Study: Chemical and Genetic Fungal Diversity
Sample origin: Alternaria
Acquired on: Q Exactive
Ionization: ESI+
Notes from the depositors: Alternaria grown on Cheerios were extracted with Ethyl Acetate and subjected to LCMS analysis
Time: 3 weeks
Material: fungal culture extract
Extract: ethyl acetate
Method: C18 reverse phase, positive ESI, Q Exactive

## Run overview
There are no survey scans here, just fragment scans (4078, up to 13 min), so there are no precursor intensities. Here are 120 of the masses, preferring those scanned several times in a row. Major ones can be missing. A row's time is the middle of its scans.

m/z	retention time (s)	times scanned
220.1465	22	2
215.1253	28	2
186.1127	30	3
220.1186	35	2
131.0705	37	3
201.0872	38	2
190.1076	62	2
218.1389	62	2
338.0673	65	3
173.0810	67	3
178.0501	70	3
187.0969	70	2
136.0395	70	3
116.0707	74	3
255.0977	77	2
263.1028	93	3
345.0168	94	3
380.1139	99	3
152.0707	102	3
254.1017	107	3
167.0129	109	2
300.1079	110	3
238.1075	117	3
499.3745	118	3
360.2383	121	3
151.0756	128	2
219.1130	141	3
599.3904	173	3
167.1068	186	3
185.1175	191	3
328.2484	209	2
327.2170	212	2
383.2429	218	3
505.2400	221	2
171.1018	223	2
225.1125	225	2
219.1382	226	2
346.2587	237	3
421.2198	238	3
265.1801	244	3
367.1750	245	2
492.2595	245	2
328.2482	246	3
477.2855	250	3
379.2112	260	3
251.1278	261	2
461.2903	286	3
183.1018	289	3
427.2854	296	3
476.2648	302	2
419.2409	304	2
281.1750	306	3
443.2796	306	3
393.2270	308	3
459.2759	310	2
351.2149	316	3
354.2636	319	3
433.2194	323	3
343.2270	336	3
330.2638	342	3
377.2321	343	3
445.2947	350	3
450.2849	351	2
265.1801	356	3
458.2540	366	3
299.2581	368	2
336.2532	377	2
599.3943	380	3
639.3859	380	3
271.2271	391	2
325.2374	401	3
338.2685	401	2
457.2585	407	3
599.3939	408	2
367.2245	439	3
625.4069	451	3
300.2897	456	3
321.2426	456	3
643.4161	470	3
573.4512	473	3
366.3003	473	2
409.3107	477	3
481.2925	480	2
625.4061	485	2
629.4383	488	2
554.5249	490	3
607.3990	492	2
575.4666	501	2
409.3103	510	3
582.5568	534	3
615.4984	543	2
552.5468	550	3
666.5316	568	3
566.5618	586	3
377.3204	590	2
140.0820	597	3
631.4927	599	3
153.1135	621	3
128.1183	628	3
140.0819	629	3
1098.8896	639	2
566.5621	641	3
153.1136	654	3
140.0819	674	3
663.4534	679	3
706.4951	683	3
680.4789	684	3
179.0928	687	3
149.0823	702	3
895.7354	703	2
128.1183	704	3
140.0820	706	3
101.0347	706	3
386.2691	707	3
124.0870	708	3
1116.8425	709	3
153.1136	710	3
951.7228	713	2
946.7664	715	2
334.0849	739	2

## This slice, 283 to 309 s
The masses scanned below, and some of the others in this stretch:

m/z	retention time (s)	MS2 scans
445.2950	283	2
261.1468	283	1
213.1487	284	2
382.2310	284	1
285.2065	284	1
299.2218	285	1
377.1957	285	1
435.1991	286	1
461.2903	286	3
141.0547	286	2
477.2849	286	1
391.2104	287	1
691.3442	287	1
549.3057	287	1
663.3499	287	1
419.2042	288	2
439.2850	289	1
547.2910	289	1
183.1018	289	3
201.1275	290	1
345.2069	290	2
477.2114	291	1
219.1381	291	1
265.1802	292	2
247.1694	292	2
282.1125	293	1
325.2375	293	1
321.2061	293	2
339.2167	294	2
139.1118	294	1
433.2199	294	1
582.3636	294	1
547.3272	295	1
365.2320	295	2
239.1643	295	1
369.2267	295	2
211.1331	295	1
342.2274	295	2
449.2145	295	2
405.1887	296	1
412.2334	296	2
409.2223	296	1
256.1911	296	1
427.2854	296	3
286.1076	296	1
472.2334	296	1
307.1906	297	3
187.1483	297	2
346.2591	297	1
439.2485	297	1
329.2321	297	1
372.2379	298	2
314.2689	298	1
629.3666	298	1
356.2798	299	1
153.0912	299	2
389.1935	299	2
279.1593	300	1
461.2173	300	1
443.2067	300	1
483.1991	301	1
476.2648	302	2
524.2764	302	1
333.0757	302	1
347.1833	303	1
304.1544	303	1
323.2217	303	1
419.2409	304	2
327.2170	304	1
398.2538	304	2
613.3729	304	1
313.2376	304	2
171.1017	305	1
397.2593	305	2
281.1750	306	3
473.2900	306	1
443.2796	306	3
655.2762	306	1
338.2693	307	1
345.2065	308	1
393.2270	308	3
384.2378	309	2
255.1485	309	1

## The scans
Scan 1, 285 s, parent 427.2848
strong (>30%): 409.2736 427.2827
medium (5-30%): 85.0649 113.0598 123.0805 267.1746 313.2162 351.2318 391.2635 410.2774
The ion is C27H39O4+.
Peak formulas, by exact mass:
m/z 85.0649 C5H9O+
m/z 113.0598 C6H9O2+
m/z 123.0805 C8H11O+
m/z 267.1746 C19H23O+ (loss of C8H16O3)
m/z 313.2162 C21H29O2+ (loss of C6H10O2)
m/z 351.2318 C24H31O2+ (loss of C3H8O2)
m/z 391.2635 C27H35O2+ (loss of 2 H2O)
m/z 409.2736 C27H37O3+ (loss of H2O)
m/z 427.2827 precursor

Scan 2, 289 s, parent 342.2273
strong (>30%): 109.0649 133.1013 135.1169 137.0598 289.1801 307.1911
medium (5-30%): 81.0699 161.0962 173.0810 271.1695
Likely formula C18H28O5 ([M+NH4]+, ion C18H32NO5+).
Peak formulas, by exact mass:
m/z 81.0699 C6H9+
m/z 109.0649 C7H9O+
m/z 135.1169 C10H15+
m/z 137.0598 C8H9O2+
m/z 161.0962 C11H13O+
m/z 173.0810 C8H13O4+ (loss of C10H19NO)
m/z 271.1695 C18H23O2+
m/z 289.1801 C18H25O3+ (loss of 2 H2O + NH3)
m/z 307.1911 C18H27O4+ (loss of H2O + NH3)

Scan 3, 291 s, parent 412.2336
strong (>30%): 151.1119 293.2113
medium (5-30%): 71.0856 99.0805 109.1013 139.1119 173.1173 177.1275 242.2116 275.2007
Ion formula probably C21H34NO7+. A better scan would help confirm this.
Peak formulas, by exact mass:
m/z 71.0856 C5H11+
m/z 99.0805 C6H11O+
m/z 109.1013 C8H13+
m/z 139.1119 C9H15O+
m/z 151.1119 C10H15O+
m/z 173.1173 C9H17O3+
m/z 177.1275 C12H17O+
m/z 242.2116 C14H28NO2+ (loss of C7H6O5)
m/z 275.2007 C18H27O2+ (loss of C3H7NO5)
m/z 293.2113 C18H29O3+ (loss of C3H5NO4)

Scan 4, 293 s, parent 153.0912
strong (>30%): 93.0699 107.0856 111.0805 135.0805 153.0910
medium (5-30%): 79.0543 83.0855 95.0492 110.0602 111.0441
The ion is C9H13O2+.
Peak formulas, by exact mass:
m/z 79.0543 C6H7+ (loss of C3H6O2)
m/z 83.0855 C6H11+ (loss of C3H2O2)
m/z 93.0699 C7H9+ (loss of C2H4O2)
m/z 95.0492 C6H7O+ (loss of C3H6O)
m/z 107.0856 C8H11+ (loss of CH2O2)
m/z 111.0441 C6H7O2+ (loss of C3H6)
m/z 111.0805 C7H11O+ (loss of C2H2O)
m/z 135.0805 C9H11O+ (loss of H2O)
m/z 153.0910 precursor

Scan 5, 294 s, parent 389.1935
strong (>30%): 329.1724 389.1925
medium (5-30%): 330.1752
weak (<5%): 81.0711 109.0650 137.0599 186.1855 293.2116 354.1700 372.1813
Likely formula C20H30O6 ([M+Na]+, ion C20H30NaO6+).
Structure candidates for C20H30O6 [M+Na]+, most likely first:
0.18 CC=CC(CC1C(=O)C=CC1(O)CCCCCCCC(=O)O)OC(C)=O
0.10 CCC1=C(COC(C)=O)C(=O)C(C)(C=C(C)C(OC(C)=O)C(C)CC)O1
0.72 other
Peak formulas, by exact mass:
m/z 109.0650 C7H9O+
m/z 137.0599 C8H9O2+
m/z 293.2116 C18H29O3+ (loss of C2HNaO3)
m/z 329.1724 C18H26NaO4+ (loss of C2H4O2)
m/z 389.1925 precursor

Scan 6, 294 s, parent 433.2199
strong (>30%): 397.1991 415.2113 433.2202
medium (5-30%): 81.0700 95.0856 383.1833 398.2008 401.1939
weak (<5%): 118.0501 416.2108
Likely formula C22H34O7 ([M+Na]+, ion C22H34NaO7+).
Peak formulas, by exact mass:
m/z 81.0700 C6H9+
m/z 95.0856 C7H11+
m/z 401.1939 C21H30NaO6+ (loss of CH4O)
m/z 433.2202 precursor

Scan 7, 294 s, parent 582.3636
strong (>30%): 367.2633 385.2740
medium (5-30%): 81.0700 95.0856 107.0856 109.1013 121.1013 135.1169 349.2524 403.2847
Likely formula C31H48O9 ([M+NH4]+, ion C31H52NO9+).
Peak formulas, by exact mass:
m/z 81.0700 C6H9+
m/z 95.0856 C7H11+
m/z 107.0856 C8H11+
m/z 109.1013 C8H13+
m/z 135.1169 C10H15+
m/z 385.2740 C25H37O3+ (loss of C6H15NO6)
m/z 403.2847 C25H39O4+ (loss of C6H13NO5)

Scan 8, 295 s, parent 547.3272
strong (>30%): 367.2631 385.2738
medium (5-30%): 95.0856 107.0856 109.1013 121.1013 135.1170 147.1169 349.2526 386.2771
Elutes with scan 7, and together they fit one molecule, C31H48O9, as [M+NH4]+ there and [M+H-H2O]+ here. So this ion is probably C31H47O8+.
Peak formulas, by exact mass:
m/z 95.0856 C7H11+
m/z 107.0856 C8H11+
m/z 109.1013 C8H13+
m/z 135.1170 C10H15+
m/z 147.1169 C11H15+
m/z 349.2526 C25H33O+ (loss of C6H14O7)
m/z 367.2631 C25H35O2+ (loss of C6H12O6)
m/z 385.2738 C25H37O3+ (loss of C6H10O5)

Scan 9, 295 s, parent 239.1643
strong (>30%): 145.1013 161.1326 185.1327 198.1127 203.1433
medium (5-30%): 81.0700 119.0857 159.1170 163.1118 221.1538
The ion is C14H23O3+.
Peak formulas, by exact mass:
m/z 81.0700 C6H9+ (loss of C8H14O3)
m/z 119.0857 C9H11+ (loss of C5H12O3)
m/z 145.1013 C11H13+
m/z 159.1170 C12H15+
m/z 161.1326 C12H17+ (loss of C2H6O3)
m/z 163.1118 C11H15O+ (loss of C3H8O2)
m/z 185.1327 C14H17+ (loss of 3 H2O)
m/z 203.1433 C14H19O+ (loss of 2 H2O)
m/z 221.1538 C14H21O2+ (loss of H2O)

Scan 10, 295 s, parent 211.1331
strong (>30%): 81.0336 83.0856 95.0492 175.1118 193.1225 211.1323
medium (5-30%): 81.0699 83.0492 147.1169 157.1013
The ion is C12H19O3+.
Peak formulas, by exact mass:
m/z 81.0336 C5H5O+ (loss of C7H14O2)
m/z 81.0699 C6H9+ (loss of C6H10O3)
m/z 83.0492 C5H7O+ (loss of C7H12O2)
m/z 83.0856 C6H11+ (loss of C6H8O3)
m/z 95.0492 C6H7O+ (loss of C6H12O2)
m/z 147.1169 C11H15+ (loss of CH2O2 + H2O)
m/z 157.1013 C12H13+ (loss of 3 H2O)
m/z 175.1118 C12H15O+ (loss of 2 H2O)
m/z 193.1225 C12H17O2+ (loss of H2O)
m/z 211.1323 precursor

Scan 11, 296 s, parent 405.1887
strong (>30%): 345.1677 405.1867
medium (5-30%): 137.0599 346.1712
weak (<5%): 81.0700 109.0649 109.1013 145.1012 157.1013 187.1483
Likely formula C20H30O7 ([M+Na]+, ion C20H30NaO7+).
Structure candidates for C20H30O7 [M+Na]+, most likely first:
0.05 CC(=O)OCC1(C)C(OC(C)=O)CCC2(C)C(CCC(=O)O)C(=O)CCC12
0.04 COC1C=C(C)CC(O)C2(O)C(CC2(C)COC(C)=O)C(COC(C)=O)=C1
0.04 CC(=O)OCC12CCC(C)=CC1OC1C(O)C(OC(C)=O)C2(C)C1(C)CO
0.87 other
Peak formulas, by exact mass:
m/z 81.0700 C6H9+
m/z 109.0649 C7H9O+
m/z 109.1013 C8H13+
m/z 137.0599 C8H9O2+
m/z 145.1012 C11H13+
m/z 157.1013 C12H13+
m/z 187.1483 C14H19+
m/z 345.1677 C18H26NaO5+ (loss of C2H4O2)
m/z 405.1867 precursor

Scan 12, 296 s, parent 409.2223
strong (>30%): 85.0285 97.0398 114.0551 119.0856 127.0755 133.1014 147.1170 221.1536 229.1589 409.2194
Likely formula C22H32O7 ([M+H]+, ion C22H33O7+).
Peak formulas, by exact mass:
m/z 85.0285 C4H5O2+
m/z 119.0856 C9H11+
m/z 127.0755 C7H11O2+
m/z 147.1170 C11H15+
m/z 221.1536 C14H21O2+ (loss of C8H12O5)
m/z 229.1589 C16H21O+ (loss of C6H12O6)
m/z 409.2194 precursor

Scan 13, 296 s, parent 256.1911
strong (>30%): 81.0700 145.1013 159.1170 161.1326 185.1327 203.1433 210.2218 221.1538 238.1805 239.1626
The ion is C14H26NO3+.
Peak formulas, by exact mass:
m/z 81.0700 C6H9+ (loss of C8H17NO3)
m/z 145.1013 C11H13+
m/z 159.1170 C12H15+
m/z 161.1326 C12H17+
m/z 185.1327 C14H17+
m/z 203.1433 C14H19O+ (loss of 2 H2O + NH3)
m/z 221.1538 C14H21O2+ (loss of H2O + NH3)
m/z 238.1805 C14H24NO2+ (loss of H2O)

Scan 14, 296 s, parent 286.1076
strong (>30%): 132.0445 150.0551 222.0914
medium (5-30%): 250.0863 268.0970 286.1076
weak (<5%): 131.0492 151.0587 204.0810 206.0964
Likely formula C16H15NO4 ([M+H]+, ion C16H16NO4+).
Structure candidates for C16H15NO4 [M+H]+, most likely first:
0.19 O=C(O)c1ccccc1NCC(C(=O)O)c1ccccc1 (in silico)
0.81 other
Peak formulas, by exact mass:
m/z 131.0492 C9H7O+ (loss of C7H9NO3)
m/z 132.0445 C8H6NO+ (loss of C8H10O3)
m/z 150.0551 C8H8NO2+ (loss of C8H8O2)
m/z 222.0914 C15H12NO+ (loss of CH2O2 + H2O)
m/z 250.0863 C16H12NO2+ (loss of 2 H2O)
m/z 268.0970 C16H14NO3+ (loss of H2O)
m/z 286.1076 precursor

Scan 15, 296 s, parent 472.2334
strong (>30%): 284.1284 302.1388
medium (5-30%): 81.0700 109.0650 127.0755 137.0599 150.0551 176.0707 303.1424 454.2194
Ion formula probably C26H34NO7+.
Peak formulas, by exact mass:
m/z 81.0700 C6H9+
m/z 109.0650 C7H9O+
m/z 127.0755 C7H11O2+
m/z 137.0599 C8H9O2+
m/z 150.0551 C8H8NO2+
m/z 176.0707 C10H10NO2+
m/z 284.1284 C17H18NO3+ (loss of C9H16O4)
m/z 302.1388 C17H20NO4+ (loss of C9H14O3)

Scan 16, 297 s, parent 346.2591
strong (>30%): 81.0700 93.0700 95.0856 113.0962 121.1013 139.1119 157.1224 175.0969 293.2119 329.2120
Likely formula C18H32O5 ([M+NH4]+, ion C18H36NO5+).
Peak formulas, by exact mass:
m/z 81.0700 C6H9+
m/z 93.0700 C7H9+
m/z 95.0856 C7H11+
m/z 113.0962 C7H13O+
m/z 139.1119 C9H15O+
m/z 157.1224 C9H17O2+ (loss of C9H19NO3)
m/z 175.0969 C8H15O4+ (loss of C10H21NO)
m/z 293.2119 C18H29O3+ (loss of 2 H2O + NH3)

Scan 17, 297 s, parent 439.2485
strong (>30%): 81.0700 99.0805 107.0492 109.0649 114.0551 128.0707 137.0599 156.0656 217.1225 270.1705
Low-mass fragments fit 156.0656 C7H10NO3+, 137.0599 C8H9O2+, 128.0707 C6H10NO2+, 114.0551 C5H8NO2+, 109.0649 C7H9O+, 107.0492 C7H7O+, 99.0805 C6H11O+, 81.0700 C6H9+.

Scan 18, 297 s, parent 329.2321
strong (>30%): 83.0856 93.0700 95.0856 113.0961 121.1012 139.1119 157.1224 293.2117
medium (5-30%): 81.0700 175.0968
Comes out with scan 16, and the two masses fit one molecule, C18H32O5, as [M+NH4]+ there and [M+H]+ here. The ion is then C18H33O5+.
Peak formulas, by exact mass:
m/z 81.0700 C6H9+
m/z 83.0856 C6H11+
m/z 93.0700 C7H9+
m/z 95.0856 C7H11+
m/z 113.0961 C7H13O+
m/z 139.1119 C9H15O+ (loss of C9H18O4)
m/z 157.1224 C9H17O2+ (loss of C9H16O3)
m/z 175.0968 C8H15O4+ (loss of C10H18O)
m/z 293.2117 C18H29O3+ (loss of 2 H2O)

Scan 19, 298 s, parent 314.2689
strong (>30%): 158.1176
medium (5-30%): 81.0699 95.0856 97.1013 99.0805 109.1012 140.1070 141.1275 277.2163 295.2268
Likely formula C18H35NO3 ([M+H]+, ion C18H36NO3+).
Peak formulas, by exact mass:
m/z 81.0699 C6H9+
m/z 95.0856 C7H11+
m/z 97.1013 C7H13+
m/z 99.0805 C6H11O+
m/z 109.1012 C8H13+
m/z 140.1070 C8H14NO+ (loss of C10H22O2)
m/z 141.1275 C9H17O+ (loss of C9H19NO2)
m/z 158.1176 C8H16NO2+ (loss of C10H20O)

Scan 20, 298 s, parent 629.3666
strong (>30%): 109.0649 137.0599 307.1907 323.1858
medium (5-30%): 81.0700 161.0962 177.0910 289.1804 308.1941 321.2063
Low-mass fragments fit 137.0599 C8H9O2+, 109.0649 C7H9O+, 81.0700 C6H9+.

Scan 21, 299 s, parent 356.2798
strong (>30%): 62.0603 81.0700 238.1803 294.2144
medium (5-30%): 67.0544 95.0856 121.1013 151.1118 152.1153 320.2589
Likely formula C20H37NO4 ([M+H]+, ion C20H38NO4+).
Peak formulas, by exact mass:
m/z 62.0603 C2H8NO+
m/z 67.0544 C5H7+
m/z 81.0700 C6H9+
m/z 95.0856 C7H11+
m/z 151.1118 C10H15O+
m/z 238.1803 C14H24NO2+ (loss of C6H14O2)
m/z 320.2589 C20H34NO2+ (loss of 2 H2O)

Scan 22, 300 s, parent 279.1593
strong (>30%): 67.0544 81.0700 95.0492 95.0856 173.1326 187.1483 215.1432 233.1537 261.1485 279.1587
Likely formula C16H22O4 ([M+H]+, ion C16H23O4+).
Peak formulas, by exact mass:
m/z 67.0544 C5H7+
m/z 81.0700 C6H9+ (loss of C10H14O4)
m/z 95.0492 C6H7O+ (loss of C10H16O3)
m/z 95.0856 C7H11+ (loss of C9H12O4)
m/z 173.1326 C13H17+ (loss of C3H6O4)
m/z 187.1483 C14H19+ (loss of C2H4O4)
m/z 215.1432 C15H19O+ (loss of CH2O2 + H2O)
m/z 233.1537 C15H21O2+ (loss of CH2O2)
m/z 261.1485 C16H21O3+ (loss of H2O)
m/z 279.1587 precursor

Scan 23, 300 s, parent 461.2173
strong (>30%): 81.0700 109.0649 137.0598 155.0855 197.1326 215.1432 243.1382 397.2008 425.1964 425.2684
The ion is C25H33O8+.
Peak formulas, by exact mass:
m/z 81.0700 C6H9+
m/z 109.0649 C7H9O+
m/z 137.0598 C8H9O2+
m/z 155.0855 C12H11+
m/z 197.1326 C15H17+
m/z 215.1432 C15H19O+
m/z 243.1382 C16H19O2+
m/z 397.2008 C24H29O5+ (loss of CH2O2 + H2O)
m/z 425.1964 C25H29O6+ (loss of 2 H2O)

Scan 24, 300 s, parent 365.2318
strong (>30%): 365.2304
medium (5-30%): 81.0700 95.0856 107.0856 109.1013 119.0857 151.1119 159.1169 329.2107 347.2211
Likely formula C21H32O5 ([M+H]+, ion C21H33O5+). Likely class: Prenol lipids.
Peak formulas, by exact mass:
m/z 81.0700 C6H9+
m/z 95.0856 C7H11+
m/z 107.0856 C8H11+
m/z 109.1013 C8H13+
m/z 119.0857 C9H11+
m/z 151.1119 C10H15O+
m/z 159.1169 C12H15+
m/z 329.2107 C21H29O3+ (loss of 2 H2O)
m/z 347.2211 C21H31O4+ (loss of H2O)
m/z 365.2304 precursor

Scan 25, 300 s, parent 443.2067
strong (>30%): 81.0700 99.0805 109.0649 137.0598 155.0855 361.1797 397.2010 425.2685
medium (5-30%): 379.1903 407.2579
The ion is C25H31O7+.
Peak formulas, by exact mass:
m/z 81.0700 C6H9+
m/z 99.0805 C6H11O+
m/z 109.0649 C7H9O+
m/z 137.0598 C8H9O2+
m/z 155.0855 C12H11+
m/z 361.1797 C24H25O3+
m/z 379.1903 C24H27O4+ (loss of CH2O2 + H2O)
m/z 397.2010 C24H29O5+ (loss of CH2O2)

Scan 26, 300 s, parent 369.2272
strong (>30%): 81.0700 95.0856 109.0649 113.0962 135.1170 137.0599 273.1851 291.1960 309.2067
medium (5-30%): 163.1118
The ion is C20H33O6+.
Peak formulas, by exact mass:
m/z 81.0700 C6H9+
m/z 95.0856 C7H11+
m/z 109.0649 C7H9O+
m/z 113.0962 C7H13O+
m/z 135.1170 C10H15+
m/z 137.0599 C8H9O2+
m/z 163.1118 C11H15O+
m/z 273.1851 C18H25O2+
m/z 291.1960 C18H27O3+ (loss of C2H6O3)
m/z 309.2067 C18H29O4+ (loss of C2H4O2)

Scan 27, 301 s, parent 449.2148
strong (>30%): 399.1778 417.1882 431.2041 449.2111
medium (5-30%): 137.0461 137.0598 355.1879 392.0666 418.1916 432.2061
Neutral losses: H2O to 431.2041, CH4O to 417.1882. Ranked ion formulas (unconfirmed): C20H29N6O6+ 0.77. If right, neutral C20H28N6O6, [M+H]+. Assuming C20H29N6O6+: peaks explained: 431.2041 C20H27N6O5+, 417.1882 C19H25N6O5+, 399.1778 C19H23N6O4+, 355.1879 C18H23N6O2+, 137.0598 C8H9O2+, 137.0461 C5H5N4O+.

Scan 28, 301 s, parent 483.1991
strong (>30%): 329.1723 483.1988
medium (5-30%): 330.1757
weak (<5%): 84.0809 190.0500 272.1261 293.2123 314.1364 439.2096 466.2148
Likely formula C25H32O8 ([M+Na]+, ion C25H32NaO8+).
Peak formulas, by exact mass:
m/z 329.1723 C18H26NaO4+ (loss of C7H6O4)
m/z 439.2096 C24H32NaO6+ (loss of CO2)
m/z 483.1988 precursor

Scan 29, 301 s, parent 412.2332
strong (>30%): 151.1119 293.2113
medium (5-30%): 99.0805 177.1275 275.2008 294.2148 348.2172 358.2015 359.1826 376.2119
Likely formula C21H30O7 ([M+NH4]+, ion C21H34NO7+). A better scan would help confirm this.
Peak formulas, by exact mass:
m/z 99.0805 C6H11O+
m/z 151.1119 C10H15O+
m/z 177.1275 C12H17O+
m/z 275.2008 C18H27O2+ (loss of C3H7NO5)
m/z 293.2113 C18H29O3+ (loss of C3H5NO4)
m/z 348.2172 C20H30NO4+ (loss of CH2O2 + H2O)
m/z 358.2015 C21H28NO4+ (loss of 3 H2O)
m/z 376.2119 C21H30NO5+ (loss of 2 H2O)

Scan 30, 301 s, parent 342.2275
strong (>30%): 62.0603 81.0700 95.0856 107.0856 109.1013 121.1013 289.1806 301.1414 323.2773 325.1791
Ion formula probably C18H32NO5+.
Peak formulas, by exact mass:
m/z 81.0700 C6H9+
m/z 95.0856 C7H11+
m/z 107.0856 C8H11+
m/z 109.1013 C8H13+
m/z 289.1806 C18H25O3+ (loss of 2 H2O + NH3)

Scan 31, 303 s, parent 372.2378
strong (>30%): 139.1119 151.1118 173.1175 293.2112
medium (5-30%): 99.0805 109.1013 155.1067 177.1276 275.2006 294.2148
Ion formula probably C19H34NO6+. This ion alone may not settle the call.
Peak formulas, by exact mass:
m/z 99.0805 C6H11O+
m/z 109.1013 C8H13+
m/z 139.1119 C9H15O+
m/z 151.1118 C10H15O+
m/z 155.1067 C9H15O2+
m/z 173.1175 C9H17O3+ (loss of C10H17NO3)
m/z 177.1276 C12H17O+ (loss of C7H17NO5)
m/z 275.2006 C18H27O2+
m/z 293.2112 C18H29O3+ (loss of CH5NO3)

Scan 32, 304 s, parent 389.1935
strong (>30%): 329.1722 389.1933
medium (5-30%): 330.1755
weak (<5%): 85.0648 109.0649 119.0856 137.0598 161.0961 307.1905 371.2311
Likely formula C20H30O6 ([M+Na]+, ion C20H30NaO6+).
Structure candidates for C20H30O6 [M+Na]+, most likely first:
0.19 CC=CC(CC1C(=O)C=CC1(O)CCCCCCCC(=O)O)OC(C)=O
0.10 CCC1=C(COC(C)=O)C(=O)C(C)(C=C(C)C(OC(C)=O)C(C)CC)O1
0.71 other
Peak formulas, by exact mass:
m/z 137.0598 C8H9O2+
m/z 329.1722 C18H26NaO4+ (loss of C2H4O2)
m/z 389.1933 precursor

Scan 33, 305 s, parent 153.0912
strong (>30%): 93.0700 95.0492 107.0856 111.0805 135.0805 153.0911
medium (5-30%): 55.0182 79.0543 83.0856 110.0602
The ion is C9H13O2+.
Peak formulas, by exact mass:
m/z 55.0182 C3H3O+ (loss of C6H10O)
m/z 79.0543 C6H7+ (loss of C3H6O2)
m/z 83.0856 C6H11+ (loss of C3H2O2)
m/z 93.0700 C7H9+ (loss of C2H4O2)
m/z 95.0492 C6H7O+ (loss of C3H6O)
m/z 107.0856 C8H11+ (loss of CH2O2)
m/z 111.0805 C7H11O+ (loss of C2H2O)
m/z 135.0805 C9H11O+ (loss of H2O)
m/z 153.0911 precursor

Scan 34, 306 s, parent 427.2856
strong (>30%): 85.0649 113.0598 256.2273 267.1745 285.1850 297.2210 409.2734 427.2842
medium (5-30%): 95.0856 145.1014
Low-mass fragments fit 145.1014 C11H13+, 113.0598 C6H9O2+, 95.0856 C7H11+, 85.0649 C5H9O+.

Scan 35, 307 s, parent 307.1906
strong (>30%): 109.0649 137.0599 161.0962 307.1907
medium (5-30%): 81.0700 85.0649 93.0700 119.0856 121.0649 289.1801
The ion is C18H27O4+.
Peak formulas, by exact mass:
m/z 81.0700 C6H9+
m/z 85.0649 C5H9O+
m/z 93.0700 C7H9+
m/z 109.0649 C7H9O+ (loss of C11H18O3)
m/z 119.0856 C9H11+ (loss of C9H16O4)
m/z 121.0649 C8H9O+ (loss of C10H18O3)
m/z 137.0599 C8H9O2+ (loss of C10H18O2)
m/z 161.0962 C11H13O+ (loss of C7H14O3)
m/z 289.1801 C18H25O3+ (loss of H2O)
m/z 307.1907 precursor

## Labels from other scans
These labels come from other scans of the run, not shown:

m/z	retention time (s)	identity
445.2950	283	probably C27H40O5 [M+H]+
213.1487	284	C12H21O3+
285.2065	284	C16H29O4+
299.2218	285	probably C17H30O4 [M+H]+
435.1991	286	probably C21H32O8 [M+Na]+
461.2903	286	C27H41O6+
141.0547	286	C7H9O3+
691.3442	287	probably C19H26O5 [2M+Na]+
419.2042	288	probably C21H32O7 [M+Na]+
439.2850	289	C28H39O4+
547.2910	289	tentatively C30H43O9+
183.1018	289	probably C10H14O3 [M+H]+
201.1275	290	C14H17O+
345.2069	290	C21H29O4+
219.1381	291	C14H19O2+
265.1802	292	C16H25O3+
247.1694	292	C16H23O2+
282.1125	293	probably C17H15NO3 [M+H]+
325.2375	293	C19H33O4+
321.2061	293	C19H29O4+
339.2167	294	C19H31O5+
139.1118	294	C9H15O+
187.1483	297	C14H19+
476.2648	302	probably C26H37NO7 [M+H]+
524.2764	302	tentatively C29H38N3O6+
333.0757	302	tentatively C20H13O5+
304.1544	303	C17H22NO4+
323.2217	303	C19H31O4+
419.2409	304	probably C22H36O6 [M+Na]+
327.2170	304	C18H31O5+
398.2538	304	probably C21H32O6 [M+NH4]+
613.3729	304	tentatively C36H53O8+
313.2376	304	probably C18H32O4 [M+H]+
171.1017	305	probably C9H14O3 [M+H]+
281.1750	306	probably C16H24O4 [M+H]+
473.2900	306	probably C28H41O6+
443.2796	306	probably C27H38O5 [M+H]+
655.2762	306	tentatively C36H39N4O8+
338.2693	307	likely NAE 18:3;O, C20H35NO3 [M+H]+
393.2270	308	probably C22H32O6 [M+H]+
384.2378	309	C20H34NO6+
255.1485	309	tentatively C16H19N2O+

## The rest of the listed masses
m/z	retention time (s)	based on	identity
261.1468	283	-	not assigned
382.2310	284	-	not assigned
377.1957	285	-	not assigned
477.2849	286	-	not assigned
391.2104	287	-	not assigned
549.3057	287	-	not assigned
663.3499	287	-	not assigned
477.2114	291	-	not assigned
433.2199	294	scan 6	probably C22H34O7 [M+Na]+
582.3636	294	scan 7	probably C31H48O9 [M+NH4]+
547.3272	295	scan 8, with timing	probably [M+H-H2O]+ of the molecule that gives 582.3636 (C31H48O9)
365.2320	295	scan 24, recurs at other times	probably C21H32O5 [M+H]+ (perhaps background, or a peak's tail)
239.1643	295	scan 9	C14H23O3+
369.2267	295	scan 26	C20H33O6+
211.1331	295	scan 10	C12H19O3+
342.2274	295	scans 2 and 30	probably C18H28O5 [M+NH4]+
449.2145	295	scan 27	not assigned
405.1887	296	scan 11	probably C20H30O7 [M+Na]+
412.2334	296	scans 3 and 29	probably C21H30O7 [M+NH4]+
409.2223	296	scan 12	probably C22H32O7 [M+H]+
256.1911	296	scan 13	C14H26NO3+
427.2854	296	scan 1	C27H39O4+
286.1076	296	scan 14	probably C16H15NO4 [M+H]+
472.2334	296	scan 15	tentatively C26H34NO7+
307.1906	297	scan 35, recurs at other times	C18H27O4+ (perhaps background, or a peak's tail)
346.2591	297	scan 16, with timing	probably [M+NH4]+ of the molecule that gives 329.2321 (C18H32O5)
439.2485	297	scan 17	not assigned
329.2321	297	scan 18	probably C18H32O5 [M+H]+
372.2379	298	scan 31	tentatively C19H34NO6+
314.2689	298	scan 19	probably C18H35NO3 [M+H]+
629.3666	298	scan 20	not assigned
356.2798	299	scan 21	probably C20H37NO4 [M+H]+
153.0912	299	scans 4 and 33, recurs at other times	C9H13O2+ (perhaps background, or a peak's tail)
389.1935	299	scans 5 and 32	probably C20H30O6 [M+Na]+
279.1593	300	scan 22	probably C16H22O4 [M+H]+
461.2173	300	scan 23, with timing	probably [M+H]+ of the molecule that gives 483.1991 (C25H32O8)
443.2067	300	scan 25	C25H31O7+
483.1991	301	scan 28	probably C25H32O8 [M+Na]+
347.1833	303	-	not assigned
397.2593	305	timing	probably [M+H]+ of the molecule that gives 419.2409 (C22H36O6)
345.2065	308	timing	probably [M+H-2H2O]+ of the molecule that gives 398.2538 (C21H32O6)

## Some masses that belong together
- At 294 s, 2 masses probably come from one molecule, C31H48O9: 582.3636 [M+NH4]+ and 547.3272 [M+H-H2O]+.
- At 297 s, 2 masses probably come from one molecule, C18H32O5: 329.2321 [M+H]+ and 346.2591 [M+NH4]+.
- At 301 s, 2 masses probably come from one molecule, C25H32O8: 483.1991 [M+Na]+ and 461.2173 [M+H]+.
- At 304 s, 2 masses probably come from one molecule, C22H36O6: 419.2409 [M+Na]+ and 397.2593 [M+H]+.
- At 304 s, 2 masses probably come from one molecule, C21H32O6: 398.2538 [M+NH4]+ and 345.2065 [M+H-2H2O]+.